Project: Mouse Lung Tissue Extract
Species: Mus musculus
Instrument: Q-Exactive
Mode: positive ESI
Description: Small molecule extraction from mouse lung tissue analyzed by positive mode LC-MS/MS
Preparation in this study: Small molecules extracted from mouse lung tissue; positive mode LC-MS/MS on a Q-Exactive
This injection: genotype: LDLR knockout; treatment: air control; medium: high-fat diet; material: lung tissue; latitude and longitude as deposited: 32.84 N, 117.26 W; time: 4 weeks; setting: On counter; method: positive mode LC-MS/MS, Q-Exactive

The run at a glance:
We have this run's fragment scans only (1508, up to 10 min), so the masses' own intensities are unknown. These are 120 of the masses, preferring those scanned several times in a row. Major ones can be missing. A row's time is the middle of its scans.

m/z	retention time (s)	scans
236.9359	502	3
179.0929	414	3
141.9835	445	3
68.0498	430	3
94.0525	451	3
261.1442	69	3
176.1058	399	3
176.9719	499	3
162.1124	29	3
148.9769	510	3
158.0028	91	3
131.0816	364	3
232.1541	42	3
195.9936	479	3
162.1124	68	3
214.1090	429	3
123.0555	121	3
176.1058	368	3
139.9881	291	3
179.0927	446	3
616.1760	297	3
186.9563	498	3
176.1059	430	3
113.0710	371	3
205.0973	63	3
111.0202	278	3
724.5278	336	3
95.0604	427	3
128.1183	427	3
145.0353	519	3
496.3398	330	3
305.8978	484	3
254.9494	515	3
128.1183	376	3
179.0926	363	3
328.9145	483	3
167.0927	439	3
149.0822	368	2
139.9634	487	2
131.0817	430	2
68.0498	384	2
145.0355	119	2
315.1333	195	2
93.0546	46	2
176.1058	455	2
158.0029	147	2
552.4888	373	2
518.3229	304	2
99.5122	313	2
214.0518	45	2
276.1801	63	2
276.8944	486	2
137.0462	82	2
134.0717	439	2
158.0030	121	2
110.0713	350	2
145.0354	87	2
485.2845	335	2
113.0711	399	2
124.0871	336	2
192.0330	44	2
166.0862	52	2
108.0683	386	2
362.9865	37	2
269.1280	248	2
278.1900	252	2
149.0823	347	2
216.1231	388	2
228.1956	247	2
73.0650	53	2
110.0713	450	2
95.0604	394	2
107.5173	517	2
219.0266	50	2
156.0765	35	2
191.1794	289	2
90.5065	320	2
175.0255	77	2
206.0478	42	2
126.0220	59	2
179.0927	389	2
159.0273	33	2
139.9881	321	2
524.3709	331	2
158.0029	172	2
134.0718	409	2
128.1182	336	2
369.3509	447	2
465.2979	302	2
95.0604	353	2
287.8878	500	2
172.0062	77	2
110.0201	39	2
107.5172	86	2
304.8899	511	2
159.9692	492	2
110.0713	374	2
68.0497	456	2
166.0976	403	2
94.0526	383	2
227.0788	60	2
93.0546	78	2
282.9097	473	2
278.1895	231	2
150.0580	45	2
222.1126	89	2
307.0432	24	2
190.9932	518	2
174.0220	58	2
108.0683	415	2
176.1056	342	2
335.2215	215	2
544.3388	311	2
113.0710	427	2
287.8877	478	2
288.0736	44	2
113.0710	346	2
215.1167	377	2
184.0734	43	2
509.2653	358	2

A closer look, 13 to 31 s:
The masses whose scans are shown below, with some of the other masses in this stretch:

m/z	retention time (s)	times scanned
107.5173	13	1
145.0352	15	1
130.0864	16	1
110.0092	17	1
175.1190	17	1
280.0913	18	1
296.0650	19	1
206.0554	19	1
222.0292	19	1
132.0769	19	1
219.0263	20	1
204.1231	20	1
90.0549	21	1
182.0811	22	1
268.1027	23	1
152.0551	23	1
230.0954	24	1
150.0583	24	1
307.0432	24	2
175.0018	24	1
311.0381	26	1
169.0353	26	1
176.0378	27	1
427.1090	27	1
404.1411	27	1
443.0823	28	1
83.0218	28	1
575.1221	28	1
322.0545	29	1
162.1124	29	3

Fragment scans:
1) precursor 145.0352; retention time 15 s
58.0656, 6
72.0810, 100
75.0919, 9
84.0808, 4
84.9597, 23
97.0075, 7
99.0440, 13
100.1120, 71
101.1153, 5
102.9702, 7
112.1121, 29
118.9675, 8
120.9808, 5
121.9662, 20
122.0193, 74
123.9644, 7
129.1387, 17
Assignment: Formula: undetermined. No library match.

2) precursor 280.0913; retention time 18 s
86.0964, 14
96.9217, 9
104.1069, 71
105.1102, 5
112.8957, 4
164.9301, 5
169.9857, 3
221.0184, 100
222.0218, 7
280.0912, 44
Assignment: Glycero-3-phosphocholine, C[N+](C)(C)CCOP(=O)([O-])OCC(O)CO; C8H20NO6P, [M+Na]+. No standard was run. Class: Glycerophospholipids.
Annotated peaks: 86.0964 C5H12N+ | 104.1069 C5H14NO+ choline | 221.0184 C5H11NaO6P+ from *CCOP(=O)([O-])OCC(O)CO | 280.0912 C8H20NNaO6P+ (precursor)
Possible structures for C8H20NO6P [M+Na]+ (probability): Glycero-3-phosphocholine, C[N+](C)(C)CCOP(=O)([O-])OCC(O)CO 96% | none of these 4%

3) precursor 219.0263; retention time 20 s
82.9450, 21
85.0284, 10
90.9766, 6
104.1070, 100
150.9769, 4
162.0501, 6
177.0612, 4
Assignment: Tentative composition C6H12KO6+. A better scan would help confirm this. Much of the strong signal is not assigned to this ion.

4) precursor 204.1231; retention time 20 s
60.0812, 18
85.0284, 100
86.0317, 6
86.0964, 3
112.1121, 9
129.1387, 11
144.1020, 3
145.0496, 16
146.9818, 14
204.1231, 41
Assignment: [M]+, C9H18NO4, CC(=O)OC(CC(=O)O)C[N+](C)(C)C, Acetylcarnitine [level 2] In shorthand, CAR 2:0. Compound class: Lipids and lipid-like molecules > Fatty Acyls.
Annotated peaks: 60.0812 C3H10N+ protonated trimethylamine | 85.0284 C4H5O2+ acylcarnitine marker | 144.1020 C7H14NO2+ loss of C2H4O2 | 145.0496 C6H9O4+ from *CC(CC(=O)O)OC(C)=O | 204.1231 C9H18NO4+ (precursor)

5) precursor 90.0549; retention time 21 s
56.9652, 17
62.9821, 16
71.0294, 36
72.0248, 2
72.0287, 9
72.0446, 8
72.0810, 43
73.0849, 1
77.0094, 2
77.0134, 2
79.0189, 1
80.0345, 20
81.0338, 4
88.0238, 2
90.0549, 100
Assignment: Ion formula C3H8NO2+; adduct and structure open. May be an in-source fragment. Much of the strong signal is not assigned to this ion.

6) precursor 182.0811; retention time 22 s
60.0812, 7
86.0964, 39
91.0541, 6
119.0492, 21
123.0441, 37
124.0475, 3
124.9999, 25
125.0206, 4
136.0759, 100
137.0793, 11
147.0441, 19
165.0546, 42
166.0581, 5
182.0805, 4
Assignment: Formula C9H11NO3, ion [M+H]+. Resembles Tyrosine (NC(Cc1ccc(O)cc1)C(=O)O) but not peak for peak; possibly an isomer. Compound class: Organic acids and derivatives > Carboxylic acids and derivatives.
Annotated peaks: 91.0541 C7H7+ loss of C2H5NO3 | 119.0492 C8H7O+ loss of CH5NO2 | 123.0441 C7H7O2+ loss of C2H5NO | 136.0759 C8H10NO+ loss of CH2O2 | 147.0441 C9H7O2+ loss of H2O + NH3 | 165.0546 C9H9O3+ loss of NH3 | 182.0805 C9H12NO3+ (precursor)

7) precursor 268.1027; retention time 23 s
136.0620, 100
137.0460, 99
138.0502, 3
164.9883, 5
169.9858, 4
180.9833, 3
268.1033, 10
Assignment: [M+H]+ of C10H13N5O4; best candidate, uncertain: Adenosine, Nc1ncnc2c1ncn2C1OC(CO)C(O)C1O. Class: Purine nucleosides.
Annotated peaks: 136.0620 C5H6N5+ | 137.0460 C5H5N4O+ | 268.1033 C10H14N5O4+ (precursor)
Possible structures for C10H13N5O4 [M+H]+ (probability): Adenosine, Nc1ncnc2c1ncn2C1OC(CO)C(O)C1O 60% | none of these 40%

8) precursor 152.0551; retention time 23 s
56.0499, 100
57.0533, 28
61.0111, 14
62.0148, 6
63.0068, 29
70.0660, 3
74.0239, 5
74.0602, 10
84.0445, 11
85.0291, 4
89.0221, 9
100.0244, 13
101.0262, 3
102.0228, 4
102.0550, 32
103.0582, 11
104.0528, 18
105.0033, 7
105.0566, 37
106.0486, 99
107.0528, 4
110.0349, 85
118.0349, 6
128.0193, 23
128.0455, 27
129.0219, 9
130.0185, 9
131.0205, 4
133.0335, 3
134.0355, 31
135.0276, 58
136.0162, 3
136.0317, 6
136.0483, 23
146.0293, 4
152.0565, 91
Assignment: Tentative composition C5H12NO2S+. The selected precursor is its M+2 isotope peak.

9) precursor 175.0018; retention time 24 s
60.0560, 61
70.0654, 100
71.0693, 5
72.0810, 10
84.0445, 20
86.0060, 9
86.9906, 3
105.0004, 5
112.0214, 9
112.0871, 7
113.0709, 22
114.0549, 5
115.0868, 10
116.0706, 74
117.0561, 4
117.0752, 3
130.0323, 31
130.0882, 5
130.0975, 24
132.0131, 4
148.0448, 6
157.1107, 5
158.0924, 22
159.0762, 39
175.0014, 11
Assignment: Formula: undetermined. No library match.

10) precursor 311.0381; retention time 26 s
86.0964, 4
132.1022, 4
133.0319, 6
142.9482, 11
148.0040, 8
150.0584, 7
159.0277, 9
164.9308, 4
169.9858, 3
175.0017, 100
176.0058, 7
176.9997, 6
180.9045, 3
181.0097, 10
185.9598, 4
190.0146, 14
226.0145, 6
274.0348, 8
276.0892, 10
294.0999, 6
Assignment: Likely metal adduct ion.

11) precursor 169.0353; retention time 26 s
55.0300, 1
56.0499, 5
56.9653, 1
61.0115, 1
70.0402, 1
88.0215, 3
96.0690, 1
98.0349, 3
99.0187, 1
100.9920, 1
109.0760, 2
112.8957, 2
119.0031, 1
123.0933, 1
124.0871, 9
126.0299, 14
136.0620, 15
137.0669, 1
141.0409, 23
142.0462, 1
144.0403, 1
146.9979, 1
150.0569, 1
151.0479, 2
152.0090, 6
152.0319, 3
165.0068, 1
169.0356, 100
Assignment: [M+H]+ of C5H4N4O3, probably Uric acid, O=c1[nH]c(=O)c2[nH]c(O)nc2[nH]1. Class: Imidazopyrimidines.
Annotated peaks: 98.0349 C3H4N3O+ loss of C2HNO2 | 99.0187 C3H3N2O2+ loss of C2H2N2O | 126.0299 C4H4N3O2+ loss of HNCO | 141.0409 C4H5N4O2+ loss of CO | 152.0319 C5H4N4O2+• | 169.0356 C5H5N4O3+ (precursor)
Possible structures for C5H4N4O3 [M+H]+ (probability): Uric acid, O=c1[nH]c(=O)c2[nH]c(O)nc2[nH]1 84% | none of these 16%

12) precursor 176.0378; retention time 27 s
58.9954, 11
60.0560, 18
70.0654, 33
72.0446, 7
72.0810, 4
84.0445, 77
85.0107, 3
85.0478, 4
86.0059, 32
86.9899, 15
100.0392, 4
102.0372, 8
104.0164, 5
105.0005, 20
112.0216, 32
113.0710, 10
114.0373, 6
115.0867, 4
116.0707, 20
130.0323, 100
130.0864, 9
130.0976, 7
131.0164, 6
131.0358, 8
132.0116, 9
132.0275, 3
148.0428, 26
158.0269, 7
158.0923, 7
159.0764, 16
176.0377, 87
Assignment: Ion formula C6H10NO3S+; adduct and structure open. Class: Carboxylic acids and derivatives.
Annotated peaks: 58.9954 C2H3S+ | 70.0654 C4H8N+ | 72.0446 C3H6NO+ | 84.0445 C4H6NO+ loss of C2H4O2S | 86.0059 C3H4NS+ loss of C3H6O3 | 86.9899 C3H3OS+ loss of C3H7NO2 | 100.0392 C4H6NO2+ loss of C2H4OS | 102.0372 C4H8NS+ loss of C2H2O3 | 104.0164 C3H6NOS+ loss of C3H4O2 | 105.0005 C3H5O2S+ loss of C3H5NO | 112.0216 C5H6NS+ loss of CH2O2 + H2O | 114.0373 C5H8NS+ loss of CH2O3 | 116.0707 C5H10NO2+ loss of COS | 130.0323 C5H8NOS+ loss of CH2O2 | 131.0164 C5H7O2S+ loss of CH3NO | 132.0116 C4H6NO2S+ loss of C2H4O | 148.0428 C5H10NO2S+ loss of CO | 158.0269 C6H8NO2S+ loss of H2O | 176.0377 C6H10NO3S+ (precursor)

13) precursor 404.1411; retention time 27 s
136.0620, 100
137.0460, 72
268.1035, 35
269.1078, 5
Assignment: Formula: undetermined. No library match.

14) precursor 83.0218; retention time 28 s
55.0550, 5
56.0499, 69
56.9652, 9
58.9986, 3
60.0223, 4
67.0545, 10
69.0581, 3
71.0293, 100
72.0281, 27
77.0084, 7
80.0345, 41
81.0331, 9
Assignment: Tentative composition CH4N2NaO+. Much of the strong signal is not assigned to this ion.

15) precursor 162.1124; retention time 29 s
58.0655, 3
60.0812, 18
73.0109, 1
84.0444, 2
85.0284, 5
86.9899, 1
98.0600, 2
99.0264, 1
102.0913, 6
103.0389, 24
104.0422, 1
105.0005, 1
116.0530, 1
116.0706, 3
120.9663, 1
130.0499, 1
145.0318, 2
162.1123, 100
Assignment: Ion formula C7H16NO3+; adduct and structure open.
Annotated peaks: 58.0655 C3H8N+ | 60.0812 C3H10N+ | 84.0444 C4H6NO+ | 85.0284 C4H5O2+ | 98.0600 C5H8NO+ | 102.0913 C5H12NO+ loss of C2H4O2 | 103.0389 C4H7O3+ loss of C3H9N | 116.0706 C5H10NO2+ loss of C2H6O | 162.1123 C7H16NO3+ (precursor)

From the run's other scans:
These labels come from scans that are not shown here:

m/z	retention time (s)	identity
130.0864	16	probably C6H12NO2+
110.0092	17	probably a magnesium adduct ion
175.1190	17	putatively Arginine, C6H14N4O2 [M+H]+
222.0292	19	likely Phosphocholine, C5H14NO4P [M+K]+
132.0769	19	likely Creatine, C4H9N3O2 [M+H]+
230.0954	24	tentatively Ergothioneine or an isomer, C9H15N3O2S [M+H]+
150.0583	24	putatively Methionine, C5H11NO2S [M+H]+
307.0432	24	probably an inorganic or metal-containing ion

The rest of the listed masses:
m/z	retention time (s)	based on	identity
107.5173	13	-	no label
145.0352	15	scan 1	no label
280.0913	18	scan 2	Glycero-3-phosphocholine, C8H20NO6P [M+Na]+
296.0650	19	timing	probably [M+K]+ of the molecule that gives 280.0913 (Glycero-3-phosphocholine)
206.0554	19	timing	probably [M+Na]+ of the molecule that gives 222.0292 (likely Phosphocholine)
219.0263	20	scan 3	tentatively C6H12KO6+ (the spectrum may be mixed)
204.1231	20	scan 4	putatively Acetylcarnitine, C9H18NO4 [M]+
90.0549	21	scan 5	probably C3H8NO2+ (the spectrum may be mixed)
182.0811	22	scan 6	tentatively Tyrosine or an isomer, C9H11NO3 [M+H]+
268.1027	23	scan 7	tentatively Adenosine, C10H13N5O4 [M+H]+
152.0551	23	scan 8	perhaps an isotope peak of C5H12NO2S+
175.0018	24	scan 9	no label
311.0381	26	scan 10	probably a metal adduct ion
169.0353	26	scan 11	likely Uric acid, C5H4N4O3 [M+H]+
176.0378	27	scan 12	C6H10NO3S+
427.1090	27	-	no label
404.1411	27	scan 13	no label
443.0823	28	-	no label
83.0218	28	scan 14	tentatively CH4N2NaO+ (the spectrum may be mixed)
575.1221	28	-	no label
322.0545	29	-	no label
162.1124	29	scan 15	C7H16NO3+

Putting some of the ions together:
- At 18 s, 2 masses probably come from one molecule, Glycero-3-phosphocholine (C8H20NO6P): 280.0913 [M+Na]+ and 296.0650 [M+K]+.
- At 19 s, 2 masses probably come from one molecule, likely Phosphocholine (C5H14NO4P): 222.0292 [M+K]+ and 206.0554 [M+Na]+.